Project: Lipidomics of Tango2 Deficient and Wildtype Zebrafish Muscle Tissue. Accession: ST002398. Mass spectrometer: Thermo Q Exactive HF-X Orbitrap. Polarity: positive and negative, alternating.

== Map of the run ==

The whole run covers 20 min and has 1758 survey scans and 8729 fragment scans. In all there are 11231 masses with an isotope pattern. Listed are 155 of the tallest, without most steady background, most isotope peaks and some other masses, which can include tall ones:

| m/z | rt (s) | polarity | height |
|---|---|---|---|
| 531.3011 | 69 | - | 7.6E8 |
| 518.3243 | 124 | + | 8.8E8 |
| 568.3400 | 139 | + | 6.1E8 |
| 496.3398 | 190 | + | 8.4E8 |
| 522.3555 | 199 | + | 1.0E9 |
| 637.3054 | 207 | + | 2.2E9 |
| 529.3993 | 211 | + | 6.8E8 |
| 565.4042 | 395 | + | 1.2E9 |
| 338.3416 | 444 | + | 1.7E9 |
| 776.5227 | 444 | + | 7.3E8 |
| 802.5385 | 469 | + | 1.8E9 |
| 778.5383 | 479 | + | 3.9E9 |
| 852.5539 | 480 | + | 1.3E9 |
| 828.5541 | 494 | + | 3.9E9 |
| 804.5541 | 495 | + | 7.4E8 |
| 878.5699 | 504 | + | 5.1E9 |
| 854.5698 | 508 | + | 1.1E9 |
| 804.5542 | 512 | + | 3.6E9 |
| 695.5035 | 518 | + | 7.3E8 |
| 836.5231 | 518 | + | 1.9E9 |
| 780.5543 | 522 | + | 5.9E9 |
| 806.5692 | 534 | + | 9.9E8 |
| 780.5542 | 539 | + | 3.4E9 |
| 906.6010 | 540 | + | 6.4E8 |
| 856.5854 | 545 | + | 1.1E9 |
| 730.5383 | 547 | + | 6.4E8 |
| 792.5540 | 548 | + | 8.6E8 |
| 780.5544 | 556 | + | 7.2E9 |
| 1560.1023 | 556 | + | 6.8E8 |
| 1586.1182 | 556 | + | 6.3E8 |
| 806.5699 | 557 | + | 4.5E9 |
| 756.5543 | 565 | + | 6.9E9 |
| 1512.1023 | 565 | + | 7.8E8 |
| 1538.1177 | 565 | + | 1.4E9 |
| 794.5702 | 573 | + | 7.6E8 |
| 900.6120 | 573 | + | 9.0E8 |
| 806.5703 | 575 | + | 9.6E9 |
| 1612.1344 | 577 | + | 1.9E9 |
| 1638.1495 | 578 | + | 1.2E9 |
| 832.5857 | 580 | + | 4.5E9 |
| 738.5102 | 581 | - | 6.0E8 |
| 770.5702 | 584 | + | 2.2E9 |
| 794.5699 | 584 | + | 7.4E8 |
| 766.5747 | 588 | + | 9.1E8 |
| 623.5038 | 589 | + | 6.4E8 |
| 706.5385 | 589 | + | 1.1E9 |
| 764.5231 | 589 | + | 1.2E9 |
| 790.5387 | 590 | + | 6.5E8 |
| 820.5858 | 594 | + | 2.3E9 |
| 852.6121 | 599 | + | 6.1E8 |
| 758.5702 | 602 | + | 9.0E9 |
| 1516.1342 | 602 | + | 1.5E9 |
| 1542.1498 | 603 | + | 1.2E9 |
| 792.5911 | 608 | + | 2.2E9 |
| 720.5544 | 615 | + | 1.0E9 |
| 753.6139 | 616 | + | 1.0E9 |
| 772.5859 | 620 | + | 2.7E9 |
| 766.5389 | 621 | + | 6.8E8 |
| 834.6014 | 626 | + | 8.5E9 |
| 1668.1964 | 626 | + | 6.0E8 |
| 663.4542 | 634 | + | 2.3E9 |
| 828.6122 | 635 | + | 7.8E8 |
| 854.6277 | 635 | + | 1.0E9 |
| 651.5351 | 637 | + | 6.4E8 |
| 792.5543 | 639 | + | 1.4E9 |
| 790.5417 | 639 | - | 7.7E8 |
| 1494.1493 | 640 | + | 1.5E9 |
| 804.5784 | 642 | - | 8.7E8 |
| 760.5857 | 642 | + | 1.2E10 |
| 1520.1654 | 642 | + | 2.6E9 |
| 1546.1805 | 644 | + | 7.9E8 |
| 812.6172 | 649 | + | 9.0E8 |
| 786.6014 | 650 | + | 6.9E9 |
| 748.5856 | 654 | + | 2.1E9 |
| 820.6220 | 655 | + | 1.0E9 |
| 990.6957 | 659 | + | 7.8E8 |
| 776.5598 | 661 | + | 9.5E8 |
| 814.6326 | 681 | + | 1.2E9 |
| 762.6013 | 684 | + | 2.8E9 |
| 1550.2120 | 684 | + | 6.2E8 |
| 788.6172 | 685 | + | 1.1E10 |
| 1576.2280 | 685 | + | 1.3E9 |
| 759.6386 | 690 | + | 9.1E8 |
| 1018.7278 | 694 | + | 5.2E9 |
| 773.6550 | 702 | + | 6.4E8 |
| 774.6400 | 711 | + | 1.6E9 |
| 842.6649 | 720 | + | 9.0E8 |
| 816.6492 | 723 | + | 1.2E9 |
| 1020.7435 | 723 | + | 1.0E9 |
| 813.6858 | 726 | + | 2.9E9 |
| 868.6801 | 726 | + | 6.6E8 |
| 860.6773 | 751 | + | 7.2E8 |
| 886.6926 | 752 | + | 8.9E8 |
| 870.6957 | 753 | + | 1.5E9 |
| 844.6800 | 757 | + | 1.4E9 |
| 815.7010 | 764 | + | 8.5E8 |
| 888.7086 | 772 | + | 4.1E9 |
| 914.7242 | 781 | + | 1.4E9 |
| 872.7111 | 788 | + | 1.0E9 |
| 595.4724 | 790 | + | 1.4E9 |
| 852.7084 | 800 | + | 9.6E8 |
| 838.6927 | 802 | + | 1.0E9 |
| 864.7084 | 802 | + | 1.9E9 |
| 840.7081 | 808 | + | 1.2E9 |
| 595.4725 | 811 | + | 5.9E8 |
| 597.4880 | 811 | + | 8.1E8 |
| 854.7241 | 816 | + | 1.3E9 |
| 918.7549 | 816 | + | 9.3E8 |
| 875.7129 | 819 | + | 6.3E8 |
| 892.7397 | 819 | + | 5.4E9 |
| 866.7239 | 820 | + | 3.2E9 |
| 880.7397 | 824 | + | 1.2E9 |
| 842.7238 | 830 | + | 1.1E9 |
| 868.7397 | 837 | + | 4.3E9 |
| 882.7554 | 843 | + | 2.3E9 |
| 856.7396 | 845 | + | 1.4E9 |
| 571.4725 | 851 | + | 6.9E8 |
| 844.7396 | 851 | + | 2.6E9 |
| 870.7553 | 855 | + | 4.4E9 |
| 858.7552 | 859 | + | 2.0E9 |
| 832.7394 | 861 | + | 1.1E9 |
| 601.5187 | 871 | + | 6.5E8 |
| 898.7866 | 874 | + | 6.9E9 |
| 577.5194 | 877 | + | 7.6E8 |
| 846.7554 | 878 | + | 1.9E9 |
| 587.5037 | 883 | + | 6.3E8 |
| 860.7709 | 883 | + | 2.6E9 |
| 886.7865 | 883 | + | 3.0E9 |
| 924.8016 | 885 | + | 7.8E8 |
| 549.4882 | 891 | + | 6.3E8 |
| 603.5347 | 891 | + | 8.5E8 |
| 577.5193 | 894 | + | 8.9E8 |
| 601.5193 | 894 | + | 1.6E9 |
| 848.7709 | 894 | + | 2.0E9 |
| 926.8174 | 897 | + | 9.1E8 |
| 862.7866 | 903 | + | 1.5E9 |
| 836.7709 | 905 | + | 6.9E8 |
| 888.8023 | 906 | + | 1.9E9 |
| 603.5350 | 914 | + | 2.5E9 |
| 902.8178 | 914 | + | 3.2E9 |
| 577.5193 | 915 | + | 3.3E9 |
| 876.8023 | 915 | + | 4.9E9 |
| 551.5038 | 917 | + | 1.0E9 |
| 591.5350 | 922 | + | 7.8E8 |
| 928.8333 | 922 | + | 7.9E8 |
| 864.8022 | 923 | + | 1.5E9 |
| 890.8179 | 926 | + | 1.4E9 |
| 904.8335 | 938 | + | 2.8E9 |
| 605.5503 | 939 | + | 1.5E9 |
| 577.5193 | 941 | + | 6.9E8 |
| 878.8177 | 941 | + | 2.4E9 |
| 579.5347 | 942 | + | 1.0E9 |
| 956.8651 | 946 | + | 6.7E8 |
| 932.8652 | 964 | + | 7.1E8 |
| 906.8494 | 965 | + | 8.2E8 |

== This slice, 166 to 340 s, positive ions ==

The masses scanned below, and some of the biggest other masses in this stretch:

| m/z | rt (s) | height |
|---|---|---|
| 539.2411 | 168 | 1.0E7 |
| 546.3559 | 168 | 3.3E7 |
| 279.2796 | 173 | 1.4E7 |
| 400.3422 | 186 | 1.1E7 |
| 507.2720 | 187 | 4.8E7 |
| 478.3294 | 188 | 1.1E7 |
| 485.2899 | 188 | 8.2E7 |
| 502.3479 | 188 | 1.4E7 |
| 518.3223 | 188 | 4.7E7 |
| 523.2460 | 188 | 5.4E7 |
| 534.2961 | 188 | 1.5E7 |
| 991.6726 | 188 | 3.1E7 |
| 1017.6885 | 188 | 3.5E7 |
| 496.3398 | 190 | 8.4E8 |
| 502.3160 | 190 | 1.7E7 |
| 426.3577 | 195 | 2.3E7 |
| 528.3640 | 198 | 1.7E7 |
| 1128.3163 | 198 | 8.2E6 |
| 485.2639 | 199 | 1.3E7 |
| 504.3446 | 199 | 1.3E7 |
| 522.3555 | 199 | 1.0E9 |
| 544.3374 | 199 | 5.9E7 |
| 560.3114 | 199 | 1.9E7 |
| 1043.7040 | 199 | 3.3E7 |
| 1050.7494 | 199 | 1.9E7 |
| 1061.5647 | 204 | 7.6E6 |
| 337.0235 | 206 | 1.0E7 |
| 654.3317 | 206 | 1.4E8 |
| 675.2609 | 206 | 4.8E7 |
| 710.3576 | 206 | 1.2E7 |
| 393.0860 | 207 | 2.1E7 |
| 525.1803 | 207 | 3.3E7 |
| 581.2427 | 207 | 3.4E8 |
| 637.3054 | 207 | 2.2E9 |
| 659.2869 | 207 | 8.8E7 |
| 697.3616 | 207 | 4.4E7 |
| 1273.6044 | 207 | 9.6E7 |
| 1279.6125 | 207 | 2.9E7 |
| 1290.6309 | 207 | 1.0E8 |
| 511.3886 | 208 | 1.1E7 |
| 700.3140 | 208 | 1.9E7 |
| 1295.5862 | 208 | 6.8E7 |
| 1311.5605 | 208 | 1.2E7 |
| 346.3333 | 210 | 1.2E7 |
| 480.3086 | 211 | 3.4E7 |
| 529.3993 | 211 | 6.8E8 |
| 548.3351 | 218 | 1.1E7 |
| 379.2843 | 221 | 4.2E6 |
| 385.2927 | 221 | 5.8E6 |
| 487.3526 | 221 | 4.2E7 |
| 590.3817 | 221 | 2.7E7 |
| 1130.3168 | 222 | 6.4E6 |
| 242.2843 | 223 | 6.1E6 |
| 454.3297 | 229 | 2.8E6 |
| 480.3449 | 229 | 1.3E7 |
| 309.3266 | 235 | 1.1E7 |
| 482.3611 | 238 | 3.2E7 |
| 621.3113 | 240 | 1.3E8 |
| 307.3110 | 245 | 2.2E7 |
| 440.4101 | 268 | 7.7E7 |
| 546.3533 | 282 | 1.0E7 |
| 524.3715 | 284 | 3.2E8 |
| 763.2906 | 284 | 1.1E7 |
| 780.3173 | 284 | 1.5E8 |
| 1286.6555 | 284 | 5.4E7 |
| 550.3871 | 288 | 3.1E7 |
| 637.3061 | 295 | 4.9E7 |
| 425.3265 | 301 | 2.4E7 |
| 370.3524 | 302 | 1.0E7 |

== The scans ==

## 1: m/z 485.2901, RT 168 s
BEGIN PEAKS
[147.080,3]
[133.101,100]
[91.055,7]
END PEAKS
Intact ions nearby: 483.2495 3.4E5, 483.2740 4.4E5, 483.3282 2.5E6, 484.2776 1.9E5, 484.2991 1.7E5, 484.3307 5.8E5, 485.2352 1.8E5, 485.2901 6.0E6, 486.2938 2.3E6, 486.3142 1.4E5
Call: [M+H]+ of C29H40O6; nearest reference CCCc1ccc(C2OC(C(O)CO)C3OC(c4ccc(CCC)cc4)OC(CCC)C3O2)cc1, or a close isomer.
Peak assignments: 147.080 = C10H11O+ | 133.101 = C10H13+ | 91.055 = C7H7+

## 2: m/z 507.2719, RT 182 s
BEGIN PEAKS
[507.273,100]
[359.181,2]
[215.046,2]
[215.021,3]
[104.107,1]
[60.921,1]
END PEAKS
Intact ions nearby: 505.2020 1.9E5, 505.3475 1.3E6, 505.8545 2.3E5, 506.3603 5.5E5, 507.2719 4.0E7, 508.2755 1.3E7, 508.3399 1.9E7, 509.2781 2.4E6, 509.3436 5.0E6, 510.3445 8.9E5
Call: This mass peaks at the same time as that of scan 1, and the two masses fit one molecule, C29H40O6, as [M+H]+ there and [M+Na]+ here. The ion is then C29H40NaO6+.

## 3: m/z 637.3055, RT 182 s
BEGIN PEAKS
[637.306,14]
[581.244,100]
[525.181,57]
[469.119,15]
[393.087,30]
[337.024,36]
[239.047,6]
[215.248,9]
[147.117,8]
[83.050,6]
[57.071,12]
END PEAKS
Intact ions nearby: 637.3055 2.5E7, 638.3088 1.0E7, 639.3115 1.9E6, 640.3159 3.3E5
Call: [M+H]+ of C33H50O8P2; a weak lead is CC(C)(C)c1ccc(OP2(=O)OCC3(CO2)COP(=O)(Oc2ccc(C(C)(C)C)cc2C(C)(C)C)OC3)c(C(C)(C)C)c1 or something close to it. (p = 0.50). Likely class: Organic phosphoric acids and derivatives.
Peak assignments: 637.306 = precursor | 581.244 = C29H43O8P2+ (loss of C4H8) | 525.181 = C25H35O8P2+ | 469.119 = C21H27O8P2+ | 393.087 = C15H23O8P2+ | 337.024 = C11H15O8P2+ | 239.047 = C11H12O4P+ | 147.117 = C11H15+ | 83.050 = C5H7O+ | 57.071 = C4H9+
Ranked candidates for C33H50O8P2 [M+H]+: CC(C)(C)c1ccc(OP2(=O)OCC3(CO2)COP(=O)(Oc2ccc(C(C)(C)C)cc2C(C)(C)C)OC3)c(C(C)(C)C)c1 46% | something else 54%

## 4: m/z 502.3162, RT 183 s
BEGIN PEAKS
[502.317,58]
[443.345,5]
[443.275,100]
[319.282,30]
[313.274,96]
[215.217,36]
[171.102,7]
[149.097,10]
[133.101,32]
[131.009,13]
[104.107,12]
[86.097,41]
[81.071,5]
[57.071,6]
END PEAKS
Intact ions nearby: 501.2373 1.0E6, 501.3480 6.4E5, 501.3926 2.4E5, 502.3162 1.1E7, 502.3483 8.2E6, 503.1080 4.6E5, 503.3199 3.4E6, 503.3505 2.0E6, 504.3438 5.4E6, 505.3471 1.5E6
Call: This mass peaks at the same time as that of scan 1, and the two masses fit one molecule, C29H40O6, as [M+H]+ there and [M+NH4]+ here. The ion is then C29H44NO6+.

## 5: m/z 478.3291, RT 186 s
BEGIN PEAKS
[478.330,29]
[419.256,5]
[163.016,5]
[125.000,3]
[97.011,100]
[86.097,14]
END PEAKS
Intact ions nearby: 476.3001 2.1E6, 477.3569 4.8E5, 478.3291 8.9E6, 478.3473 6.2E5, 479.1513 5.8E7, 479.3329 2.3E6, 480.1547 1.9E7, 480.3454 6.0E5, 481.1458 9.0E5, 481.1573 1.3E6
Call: Best ion formula, uncertain: C24H49NO6P+. This ion alone may not settle the call. Much of the strong signal is not assigned to this ion.

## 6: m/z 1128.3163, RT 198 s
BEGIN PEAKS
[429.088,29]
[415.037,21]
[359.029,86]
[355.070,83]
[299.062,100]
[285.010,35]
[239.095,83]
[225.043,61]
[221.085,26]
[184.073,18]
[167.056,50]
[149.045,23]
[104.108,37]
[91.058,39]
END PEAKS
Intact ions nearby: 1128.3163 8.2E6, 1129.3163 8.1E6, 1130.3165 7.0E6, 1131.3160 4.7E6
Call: Low-mass fragments fit 149.045 C5H9O5+, 104.108 C5H14NO+. Commonly read as 104.108 (choline), though other structures fit.

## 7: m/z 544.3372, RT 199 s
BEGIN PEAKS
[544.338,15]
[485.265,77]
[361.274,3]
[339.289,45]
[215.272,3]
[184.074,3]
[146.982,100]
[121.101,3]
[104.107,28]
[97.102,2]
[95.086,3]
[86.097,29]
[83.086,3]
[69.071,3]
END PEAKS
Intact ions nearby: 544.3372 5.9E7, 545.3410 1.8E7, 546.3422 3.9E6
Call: Probably LPC 18:1, C26H52NO7P, as [M+Na]+. (p = 0.88).
Peak assignments: 544.338 = precursor | 485.265 = C23H43NaO7P+ (loss of C3H9N) | 339.289 = C19H40NaO3+ | 146.982 = C2H5NaO4P+ | 104.107 = C5H14NO+ | 86.097 = C5H12N+

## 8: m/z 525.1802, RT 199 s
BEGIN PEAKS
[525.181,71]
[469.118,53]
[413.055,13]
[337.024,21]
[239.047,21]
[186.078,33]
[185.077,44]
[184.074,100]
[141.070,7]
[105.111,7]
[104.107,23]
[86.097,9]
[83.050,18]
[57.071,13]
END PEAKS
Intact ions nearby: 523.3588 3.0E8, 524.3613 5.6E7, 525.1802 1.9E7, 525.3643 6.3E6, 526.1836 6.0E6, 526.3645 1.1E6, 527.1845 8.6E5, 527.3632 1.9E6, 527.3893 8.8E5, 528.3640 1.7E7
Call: This mass peaks at the same time as that of scan 3, whose fragments include this mass, so it may be a piece formed before the scan. Going by this scan only: Losses from the precursor: C4H8 to 469.118. Low-mass fragments fit 141.070 C11H9+, 104.107 C5H14NO+, 86.097 C5H12N+, 83.050 C5H7O+, 57.071 C4H9+. Commonly read as 104.107 (choline), though other structures fit.

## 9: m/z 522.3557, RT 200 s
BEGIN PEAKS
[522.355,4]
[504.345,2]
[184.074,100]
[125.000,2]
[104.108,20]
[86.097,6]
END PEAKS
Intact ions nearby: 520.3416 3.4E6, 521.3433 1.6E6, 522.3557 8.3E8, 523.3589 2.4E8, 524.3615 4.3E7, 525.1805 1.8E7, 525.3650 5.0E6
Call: Comes out with scan 7, and together they fit one molecule, C26H52NO7P, as [M+Na]+ there and [M+H]+ here. [M+H]+ of LPC 18:1, C26H52NO7P (rule-based lipid annotation).
Peak assignments: 522.355 = precursor | 184.074 = C5H15NO4P+ | 104.108 = C5H14NO+ | 86.097 = C5H12N+

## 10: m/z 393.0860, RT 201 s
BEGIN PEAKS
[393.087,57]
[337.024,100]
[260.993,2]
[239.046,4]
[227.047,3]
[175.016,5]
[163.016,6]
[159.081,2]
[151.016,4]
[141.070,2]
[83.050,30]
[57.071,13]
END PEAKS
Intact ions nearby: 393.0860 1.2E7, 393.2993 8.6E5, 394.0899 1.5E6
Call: This mass peaks at the same time as that of scan 3, whose fragments include this mass, so it may be a piece broken off in the ion source. Going by this scan only: Losses from the precursor: C4H8 to 337.024. Low-mass fragments fit 83.050 C5H7O+, 57.071 C4H9+.

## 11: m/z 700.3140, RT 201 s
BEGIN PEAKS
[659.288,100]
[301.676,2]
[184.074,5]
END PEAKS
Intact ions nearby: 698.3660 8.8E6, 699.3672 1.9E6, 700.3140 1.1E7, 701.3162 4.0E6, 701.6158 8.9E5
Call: Candidate ion formulas, none certain: C40H46NO10+, score 0.08.

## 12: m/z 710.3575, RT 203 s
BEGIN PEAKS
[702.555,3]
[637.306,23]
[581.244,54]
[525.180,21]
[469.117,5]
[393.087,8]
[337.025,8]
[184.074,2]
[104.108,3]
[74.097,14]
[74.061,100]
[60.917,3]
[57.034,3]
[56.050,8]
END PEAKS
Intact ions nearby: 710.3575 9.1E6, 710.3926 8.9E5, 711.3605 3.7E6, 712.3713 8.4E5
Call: Low-mass fragments fit 74.097 C4H12N+, 74.061 C3H8NO+, 56.050 C3H6N+.

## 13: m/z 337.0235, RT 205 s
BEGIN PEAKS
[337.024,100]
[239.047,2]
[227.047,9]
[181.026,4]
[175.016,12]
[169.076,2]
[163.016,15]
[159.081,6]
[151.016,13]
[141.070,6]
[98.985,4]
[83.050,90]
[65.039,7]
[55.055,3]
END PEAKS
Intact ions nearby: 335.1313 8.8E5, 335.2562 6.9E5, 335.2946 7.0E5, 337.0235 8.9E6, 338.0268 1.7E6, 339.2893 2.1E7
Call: This mass peaks at the same time as that of scan 3, which has this ion among its fragments, so it may be a piece broken off in the ion source. Without that clue: Low-mass fragments fit 83.050 C5H7O+, 65.039 C5H5+.

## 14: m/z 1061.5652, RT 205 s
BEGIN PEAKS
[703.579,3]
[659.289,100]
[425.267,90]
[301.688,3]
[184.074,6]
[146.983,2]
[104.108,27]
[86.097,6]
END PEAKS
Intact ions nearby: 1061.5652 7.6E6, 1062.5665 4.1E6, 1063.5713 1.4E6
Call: Low-mass fragments fit 104.108 C5H14NO+, 86.097 C5H12N+. Commonly read as 104.108 (choline), though other structures fit.

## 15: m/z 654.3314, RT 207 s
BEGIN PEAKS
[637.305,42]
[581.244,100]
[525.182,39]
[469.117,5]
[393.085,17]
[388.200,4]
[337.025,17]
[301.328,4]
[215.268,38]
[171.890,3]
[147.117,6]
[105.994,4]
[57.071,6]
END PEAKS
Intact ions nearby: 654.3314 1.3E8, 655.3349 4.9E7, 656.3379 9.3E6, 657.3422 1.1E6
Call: This mass peaks at the same time as that of scan 3, and together they fit one molecule, C33H50O8P2, as [M+H]+ there and [M+NH4]+ here. Tentatively CC(C)(C)c1ccc(OP2(=O)OCC3(CO2)COP(=O)(Oc2ccc(C(C)(C)C)cc2C(C)(C)C)OC3)c(C(C)(C)C)c1 (C33H50O8P2, [M+NH4]+). (p = 0.64).
Peak assignments: 581.244 = C29H43O8P2+ (loss of C4H11N) | 525.182 = C25H35O8P2+ | 337.025 = C11H15O8P2+ | 147.117 = C11H15+ | 57.071 = C4H9+
Ranked candidates for C33H50O8P2 [M+NH4]+: CC(C)(C)c1ccc(OP2(=O)OCC3(CO2)COP(=O)(Oc2ccc(C(C)(C)C)cc2C(C)(C)C)OC3)c(C(C)(C)C)c1 64% | something else 36%

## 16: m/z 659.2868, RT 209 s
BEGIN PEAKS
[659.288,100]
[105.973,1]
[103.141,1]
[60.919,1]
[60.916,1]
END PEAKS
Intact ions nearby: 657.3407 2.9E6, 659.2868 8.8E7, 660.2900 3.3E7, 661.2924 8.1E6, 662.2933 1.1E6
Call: This mass peaks at the same time as that of scan 3, and together they fit one molecule, C33H50O8P2, as [M+H]+ there and [M+Na]+ here. That would make the ion C33H50NaO8P2+.

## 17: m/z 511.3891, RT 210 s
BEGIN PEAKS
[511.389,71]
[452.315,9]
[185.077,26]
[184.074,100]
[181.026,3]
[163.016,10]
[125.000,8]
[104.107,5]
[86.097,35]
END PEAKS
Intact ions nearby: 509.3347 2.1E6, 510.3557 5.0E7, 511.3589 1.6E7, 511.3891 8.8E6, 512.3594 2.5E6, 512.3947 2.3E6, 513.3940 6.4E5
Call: Low-mass fragments fit 104.107 C5H14NO+, 86.097 C5H12N+. The spectrum may be mixed.

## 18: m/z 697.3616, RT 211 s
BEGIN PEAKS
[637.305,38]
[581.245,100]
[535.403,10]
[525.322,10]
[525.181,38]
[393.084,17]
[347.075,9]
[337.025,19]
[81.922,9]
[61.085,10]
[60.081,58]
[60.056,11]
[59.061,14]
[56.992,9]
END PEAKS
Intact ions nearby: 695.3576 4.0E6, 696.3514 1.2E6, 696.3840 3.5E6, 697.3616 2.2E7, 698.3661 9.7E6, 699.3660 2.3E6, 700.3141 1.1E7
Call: Low-mass fragments fit 60.081 C3H10N+, 59.061 C2H7N2+.

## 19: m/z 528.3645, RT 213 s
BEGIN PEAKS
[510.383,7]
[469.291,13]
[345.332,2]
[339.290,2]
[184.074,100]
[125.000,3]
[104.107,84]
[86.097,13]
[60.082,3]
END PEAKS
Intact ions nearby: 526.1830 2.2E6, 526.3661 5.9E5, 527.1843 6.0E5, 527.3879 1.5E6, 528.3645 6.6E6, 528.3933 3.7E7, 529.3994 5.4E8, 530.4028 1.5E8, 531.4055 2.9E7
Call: Low-mass fragments fit 104.107 C5H14NO+, 86.097 C5H12N+. Commonly read as 104.107 (choline), though other structures fit. The spectrum may be mixed.

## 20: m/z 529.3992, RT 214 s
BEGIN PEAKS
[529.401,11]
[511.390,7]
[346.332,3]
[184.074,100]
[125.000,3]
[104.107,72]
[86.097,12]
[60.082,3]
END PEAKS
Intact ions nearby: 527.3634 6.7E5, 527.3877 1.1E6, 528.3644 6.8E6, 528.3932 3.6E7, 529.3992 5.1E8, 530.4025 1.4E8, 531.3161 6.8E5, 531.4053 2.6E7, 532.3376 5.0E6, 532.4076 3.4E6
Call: Candidate ion formulas, none certain: C25H58N2O7P+, score 0.47. Low-mass fragments fit 104.107 C5H14NO+, 86.097 C5H12N+. Commonly read as 104.107 (choline), though other structures fit.

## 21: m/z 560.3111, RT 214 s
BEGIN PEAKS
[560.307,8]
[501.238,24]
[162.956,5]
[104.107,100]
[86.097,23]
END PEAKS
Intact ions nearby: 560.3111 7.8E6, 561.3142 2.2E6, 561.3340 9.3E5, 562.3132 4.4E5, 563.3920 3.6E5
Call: This mass peaks at the same time as that of scan 7, and the two masses fit one molecule, C26H52NO7P, as [M+Na]+ there and [M+K]+ here. Probably LPC 18:1, C26H52NO7P, as [M+K]+. (p = 0.89).
Peak assignments: 560.307 = precursor | 162.956 = C2H5KO4P+ | 104.107 = C5H14NO+ | 86.097 = C5H12N+

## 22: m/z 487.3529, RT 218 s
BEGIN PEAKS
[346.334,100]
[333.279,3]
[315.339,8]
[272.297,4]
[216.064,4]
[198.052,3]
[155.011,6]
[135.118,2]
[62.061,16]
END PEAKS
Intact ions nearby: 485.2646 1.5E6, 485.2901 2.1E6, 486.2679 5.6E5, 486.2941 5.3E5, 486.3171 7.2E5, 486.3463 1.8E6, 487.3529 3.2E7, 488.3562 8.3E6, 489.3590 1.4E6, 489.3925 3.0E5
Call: Losses from the precursor: C2H8NO4P to 346.334. Low-mass fragments fit 62.061 C2H8NO+.

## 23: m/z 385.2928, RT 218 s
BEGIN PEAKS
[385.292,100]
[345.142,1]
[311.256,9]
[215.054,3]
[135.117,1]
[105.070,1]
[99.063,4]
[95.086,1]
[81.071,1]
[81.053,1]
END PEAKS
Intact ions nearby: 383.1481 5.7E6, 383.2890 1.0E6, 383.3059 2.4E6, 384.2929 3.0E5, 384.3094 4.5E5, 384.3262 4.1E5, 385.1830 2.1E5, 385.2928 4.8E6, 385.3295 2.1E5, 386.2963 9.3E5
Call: Low-mass fragments fit 135.117 C10H15+, 105.070 C8H9+, 95.086 C7H11+, 81.071 C6H9+.

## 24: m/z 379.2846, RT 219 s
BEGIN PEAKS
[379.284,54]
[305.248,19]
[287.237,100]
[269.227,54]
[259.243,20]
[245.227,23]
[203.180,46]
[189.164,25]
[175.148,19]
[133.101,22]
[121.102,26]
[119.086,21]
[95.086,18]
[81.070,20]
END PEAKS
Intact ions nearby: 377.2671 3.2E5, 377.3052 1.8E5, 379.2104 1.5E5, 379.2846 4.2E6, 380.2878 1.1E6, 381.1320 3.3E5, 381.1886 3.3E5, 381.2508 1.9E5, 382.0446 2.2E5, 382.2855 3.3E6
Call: Likely formula C23H38O4 ([M+H]+, ion C23H39O4+). (p = 0.99). Likely class: Glycerolipids.
Peak assignments: 379.284 = precursor | 287.237 = C20H31O+ (loss of C3H8O3) | 269.227 = C20H29+ | 259.243 = C19H31+ | 245.227 = C18H29+ | 203.180 = C15H23+ | 189.164 = C14H21+ | 133.101 = C10H13+ | 121.102 = C9H13+ | 119.086 = C9H11+ | 95.086 = C7H11+ | 81.070 = C6H9+

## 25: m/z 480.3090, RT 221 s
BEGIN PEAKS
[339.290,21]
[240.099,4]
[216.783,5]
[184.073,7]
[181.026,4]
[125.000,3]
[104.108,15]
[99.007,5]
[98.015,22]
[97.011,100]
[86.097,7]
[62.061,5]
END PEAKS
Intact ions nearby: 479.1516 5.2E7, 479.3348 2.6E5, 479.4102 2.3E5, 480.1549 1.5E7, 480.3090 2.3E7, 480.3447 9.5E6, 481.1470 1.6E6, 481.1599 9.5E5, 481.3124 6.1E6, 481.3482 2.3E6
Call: Best ion formula, uncertain: C23H47NO7P+. Much of the strong signal is not assigned to this ion. The spectrum may be mixed.

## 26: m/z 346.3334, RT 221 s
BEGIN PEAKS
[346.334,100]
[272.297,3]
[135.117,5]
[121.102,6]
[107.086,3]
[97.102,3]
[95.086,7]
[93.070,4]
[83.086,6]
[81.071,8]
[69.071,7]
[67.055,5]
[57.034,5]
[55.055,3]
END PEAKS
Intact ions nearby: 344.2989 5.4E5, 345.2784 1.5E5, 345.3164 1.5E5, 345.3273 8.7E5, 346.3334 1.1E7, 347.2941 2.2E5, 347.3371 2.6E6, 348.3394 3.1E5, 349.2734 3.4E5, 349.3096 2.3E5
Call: Low-mass fragments fit 135.117 C10H15+, 121.102 C9H13+, 107.086 C8H11+, 97.102 C7H13+, 95.086 C7H11+, 93.070 C7H9+, 83.086 C6H11+, 81.071 C6H9+, 69.071 C5H9+, 67.055 C5H7+, 57.034 C3H5O+, 55.055 C4H7+.

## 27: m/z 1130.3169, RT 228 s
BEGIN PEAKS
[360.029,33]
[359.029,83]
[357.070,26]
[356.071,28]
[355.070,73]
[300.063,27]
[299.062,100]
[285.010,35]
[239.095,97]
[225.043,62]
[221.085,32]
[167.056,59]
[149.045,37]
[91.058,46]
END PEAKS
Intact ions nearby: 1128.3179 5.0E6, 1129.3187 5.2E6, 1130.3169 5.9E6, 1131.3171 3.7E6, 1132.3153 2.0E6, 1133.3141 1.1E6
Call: Low-mass fragments fit 149.045 C5H9O5+.

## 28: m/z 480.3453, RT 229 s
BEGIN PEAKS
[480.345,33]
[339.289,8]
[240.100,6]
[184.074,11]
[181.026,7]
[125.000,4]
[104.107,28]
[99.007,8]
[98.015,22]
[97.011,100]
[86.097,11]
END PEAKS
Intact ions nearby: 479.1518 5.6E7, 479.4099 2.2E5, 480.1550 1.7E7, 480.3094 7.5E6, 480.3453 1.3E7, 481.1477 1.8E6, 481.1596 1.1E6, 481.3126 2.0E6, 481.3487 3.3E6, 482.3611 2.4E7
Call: Likely formula C24H50NO6P ([M+H]+, ion C24H51NO6P+). The spectrum may be mixed.

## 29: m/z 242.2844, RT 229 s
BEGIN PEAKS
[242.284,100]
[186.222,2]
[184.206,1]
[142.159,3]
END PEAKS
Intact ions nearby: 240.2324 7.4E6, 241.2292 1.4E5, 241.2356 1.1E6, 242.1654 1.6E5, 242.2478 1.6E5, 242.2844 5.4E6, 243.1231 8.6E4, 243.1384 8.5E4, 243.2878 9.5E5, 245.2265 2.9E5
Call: Tentatively Tetrabutylammonium, CCCC[N+](CCCC)(CCCC)CCCC (C16H36N, [M]+). (p = 0.54).
Peak assignments: 242.284 = precursor | 186.222 = C12H28N+ (loss of C4H8) | 184.206 = C12H26N+ (loss of C4H10) | 142.159 = C9H20N+
Ranked candidates for C16H36N [M]+: Tetrabutylammonium, CCCC[N+](CCCC)(CCCC)CCCC 54% | something else 46%

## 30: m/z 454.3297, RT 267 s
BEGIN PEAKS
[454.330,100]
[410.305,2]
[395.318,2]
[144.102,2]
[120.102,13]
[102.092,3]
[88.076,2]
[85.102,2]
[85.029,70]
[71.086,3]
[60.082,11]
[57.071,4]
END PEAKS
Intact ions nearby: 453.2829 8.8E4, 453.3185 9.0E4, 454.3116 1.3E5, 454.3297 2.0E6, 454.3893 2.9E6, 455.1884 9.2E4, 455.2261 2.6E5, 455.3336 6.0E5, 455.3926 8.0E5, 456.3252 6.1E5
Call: Best ion formula, uncertain: C22H49NO6P+. The call may need more than this one scan. (p = 0.68) The spectrum may be mixed.
Peak assignments: 454.330 = precursor | 120.102 = C5H14NO2+ | 85.029 = C4H5O2+ | 71.086 = C5H11+ | 60.082 = C3H10N+ | 57.071 = C4H9+

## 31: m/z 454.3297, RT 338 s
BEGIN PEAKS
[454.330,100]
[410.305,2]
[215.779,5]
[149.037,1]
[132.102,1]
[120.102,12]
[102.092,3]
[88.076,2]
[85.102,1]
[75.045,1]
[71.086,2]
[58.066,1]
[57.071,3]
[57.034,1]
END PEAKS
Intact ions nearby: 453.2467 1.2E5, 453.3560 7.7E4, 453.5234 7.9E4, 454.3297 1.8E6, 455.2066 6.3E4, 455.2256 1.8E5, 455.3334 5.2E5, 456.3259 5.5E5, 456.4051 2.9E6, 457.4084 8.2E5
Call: Low-mass fragments fit 120.102 C5H14NO2+, 102.092 C5H12NO+, 88.076 C4H10NO+, 85.102 C6H13+, 75.045 C3H7O2+, 71.086 C5H11+, 58.066 C3H8N+, 57.071 C4H9+, 57.034 C3H5O+.

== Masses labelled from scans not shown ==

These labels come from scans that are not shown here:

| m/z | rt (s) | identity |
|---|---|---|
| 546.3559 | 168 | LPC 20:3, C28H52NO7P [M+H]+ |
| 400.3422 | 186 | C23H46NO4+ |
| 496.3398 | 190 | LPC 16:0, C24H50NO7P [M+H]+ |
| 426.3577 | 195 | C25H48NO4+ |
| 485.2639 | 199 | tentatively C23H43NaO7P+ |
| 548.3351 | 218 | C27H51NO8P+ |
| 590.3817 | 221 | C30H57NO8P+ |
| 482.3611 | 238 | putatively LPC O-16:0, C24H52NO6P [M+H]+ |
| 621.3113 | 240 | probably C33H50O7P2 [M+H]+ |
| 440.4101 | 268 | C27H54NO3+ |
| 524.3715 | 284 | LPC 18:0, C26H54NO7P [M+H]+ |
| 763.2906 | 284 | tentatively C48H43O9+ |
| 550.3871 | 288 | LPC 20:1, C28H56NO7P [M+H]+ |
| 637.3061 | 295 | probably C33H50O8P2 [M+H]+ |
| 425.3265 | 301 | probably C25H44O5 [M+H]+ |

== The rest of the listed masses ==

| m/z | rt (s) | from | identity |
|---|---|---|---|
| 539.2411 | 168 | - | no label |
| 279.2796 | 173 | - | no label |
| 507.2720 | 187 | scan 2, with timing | probably [M+Na]+ of the molecule that gives 485.2899 (C29H40O6) |
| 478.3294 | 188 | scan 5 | tentatively C24H49NO6P+ (the spectrum may be mixed) |
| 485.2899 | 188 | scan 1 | tentatively CCCc1ccc(C2OC(C(O)CO)C3OC(c4ccc(CCC)cc4)OC(CCC)C3O2)cc1 or an isomer, C29H40O6 [M+H]+ |
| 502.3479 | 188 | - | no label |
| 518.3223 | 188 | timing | probably [M+Na]+ of the molecule that gives 496.3398 (LPC 16:0) |
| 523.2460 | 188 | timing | probably [M+K]+ of the molecule that gives 485.2899 (C29H40O6) |
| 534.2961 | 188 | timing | probably [M+K]+ of the molecule that gives 496.3398 (LPC 16:0) |
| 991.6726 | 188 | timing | probably [2M+H]+ of the molecule that gives 496.3398 (LPC 16:0) |
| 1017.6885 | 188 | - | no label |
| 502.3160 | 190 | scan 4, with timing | probably [M+NH4]+ of the molecule that gives 485.2899 (C29H40O6) |
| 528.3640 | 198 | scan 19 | no label |
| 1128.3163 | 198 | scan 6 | no label |
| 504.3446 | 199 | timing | probably [M+H-H2O]+ of the molecule that gives 522.3555 (LPC 18:1) |
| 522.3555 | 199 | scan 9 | LPC 18:1, C26H52NO7P [M+H]+ |
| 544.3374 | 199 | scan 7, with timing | probably [M+Na]+ of the molecule that gives 522.3555 (LPC 18:1) |
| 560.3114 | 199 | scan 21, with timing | probably [M+K]+ of the molecule that gives 522.3555 (LPC 18:1) |
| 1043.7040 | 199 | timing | probably [2M+H]+ of the molecule that gives 522.3555 (LPC 18:1) |
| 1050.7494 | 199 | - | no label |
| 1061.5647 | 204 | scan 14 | no label |
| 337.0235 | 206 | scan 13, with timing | probably an in-source fragment of the molecule that gives 637.3054 (C33H50O8P2), usually a lab contaminant |
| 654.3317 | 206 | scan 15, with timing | probably [M+NH4]+ of the molecule that gives 637.3054 (C33H50O8P2), usually a lab contaminant |
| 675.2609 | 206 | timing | probably [M+K]+ of the molecule that gives 637.3054 (C33H50O8P2), usually a lab contaminant |
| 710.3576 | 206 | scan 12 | no label |
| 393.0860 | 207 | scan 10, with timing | probably an in-source fragment of the molecule that gives 637.3054 (C33H50O8P2), usually a lab contaminant |
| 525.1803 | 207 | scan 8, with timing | probably an in-source fragment of the molecule that gives 637.3054 (C33H50O8P2), usually a lab contaminant |
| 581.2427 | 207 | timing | probably an in-source fragment of the molecule that gives 637.3054 (C33H50O8P2), usually a lab contaminant |
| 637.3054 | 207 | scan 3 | tentatively CC(C)(C)c1ccc(OP2(=O)OCC3(CO2)COP(=O)(Oc2ccc(C(C)(C)C)cc2C(C)(C)C)OC3)c(C(C)(C)C)c1 or an isomer, C33H50O8P2 [M+H]+, usually a lab contaminant |
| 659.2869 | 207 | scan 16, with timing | probably [M+Na]+ of the molecule that gives 637.3054 (C33H50O8P2), usually a lab contaminant |
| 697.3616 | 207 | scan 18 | no label |
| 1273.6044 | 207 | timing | probably [2M+H]+ of the molecule that gives 637.3054 (C33H50O8P2), usually a lab contaminant |
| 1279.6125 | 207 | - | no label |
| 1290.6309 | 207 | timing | probably [2M+NH4]+ of the molecule that gives 637.3054 (C33H50O8P2), usually a lab contaminant |
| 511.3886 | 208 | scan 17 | no label |
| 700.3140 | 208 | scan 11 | no label |
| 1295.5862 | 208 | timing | probably [2M+Na]+ of the molecule that gives 637.3054 (C33H50O8P2), usually a lab contaminant |
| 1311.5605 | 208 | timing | probably [2M+K]+ of the molecule that gives 637.3054 (C33H50O8P2), usually a lab contaminant |
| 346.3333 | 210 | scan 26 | no label |
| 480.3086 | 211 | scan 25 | tentatively C23H47NO7P+ (the spectrum may be mixed) |
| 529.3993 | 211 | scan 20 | no label |
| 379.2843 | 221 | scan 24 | probably C23H38O4 [M+H]+ |
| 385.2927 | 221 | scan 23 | no label |
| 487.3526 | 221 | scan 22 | no label |
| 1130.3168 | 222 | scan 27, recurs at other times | no label (perhaps background, or a peak's tail) |
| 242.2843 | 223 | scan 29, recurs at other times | tentatively Tetrabutylammonium, C16H36N [M]+, usually a lab contaminant (perhaps background, or a peak's tail) |
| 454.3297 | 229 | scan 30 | tentatively C22H49NO6P+ (the spectrum may be mixed) |
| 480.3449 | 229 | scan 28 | probably C24H50NO6P [M+H]+ (the spectrum may be mixed) |
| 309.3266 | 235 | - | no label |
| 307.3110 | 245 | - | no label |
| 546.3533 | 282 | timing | probably [M+Na]+ of the molecule that gives 524.3715 (LPC 18:0) |
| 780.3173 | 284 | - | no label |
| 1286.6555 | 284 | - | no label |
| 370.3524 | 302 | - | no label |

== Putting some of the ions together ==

- At 188 s, 4 masses probably come from one molecule, tentatively CCCc1ccc(C2OC(C(O)CO)C3OC(c4ccc(CCC)cc4)OC(CCC)C3O2)cc1 or an isomer (C29H40O6): 485.2899 [M+H]+, 507.2720 [M+Na]+, 502.3160 [M+NH4]+ and 523.2460 [M+K]+.
- At 190 s, 4 masses probably come from one molecule, LPC 16:0 (C24H50NO7P): 496.3398 [M+H]+, 518.3223 [M+Na]+, 534.2961 [M+K]+ and 991.6726 [2M+H]+.
- At 199 s, 5 masses probably come from one molecule, LPC 18:1 (C26H52NO7P): 522.3555 [M+H]+, 544.3374 [M+Na]+, 560.3114 [M+K]+, 504.3446 [M+H-H2O]+ and 1043.7040 [2M+H]+.
- At 207 s, 12 masses probably come from one molecule, tentatively CC(C)(C)c1ccc(OP2(=O)OCC3(CO2)COP(=O)(Oc2ccc(C(C)(C)C)cc2C(C)(C)C)OC3)c(C(C)(C)C)c1 or an isomer (C33H50O8P2), usually a lab contaminant: 637.3054 [M+H]+, 659.2869 [M+Na]+, 654.3317 [M+NH4]+, 675.2609 [M+K]+, 1273.6044 [2M+H]+, 1295.5862 [2M+Na]+, 1290.6309 [2M+NH4]+, 1311.5605 [2M+K]+, 337.0235 fragment, 393.0860 fragment, 525.1803 fragment and 581.2427 fragment.
- At 284 s, 2 masses probably come from one molecule, LPC 18:0 (C26H54NO7P): 524.3715 [M+H]+ and 546.3533 [M+Na]+.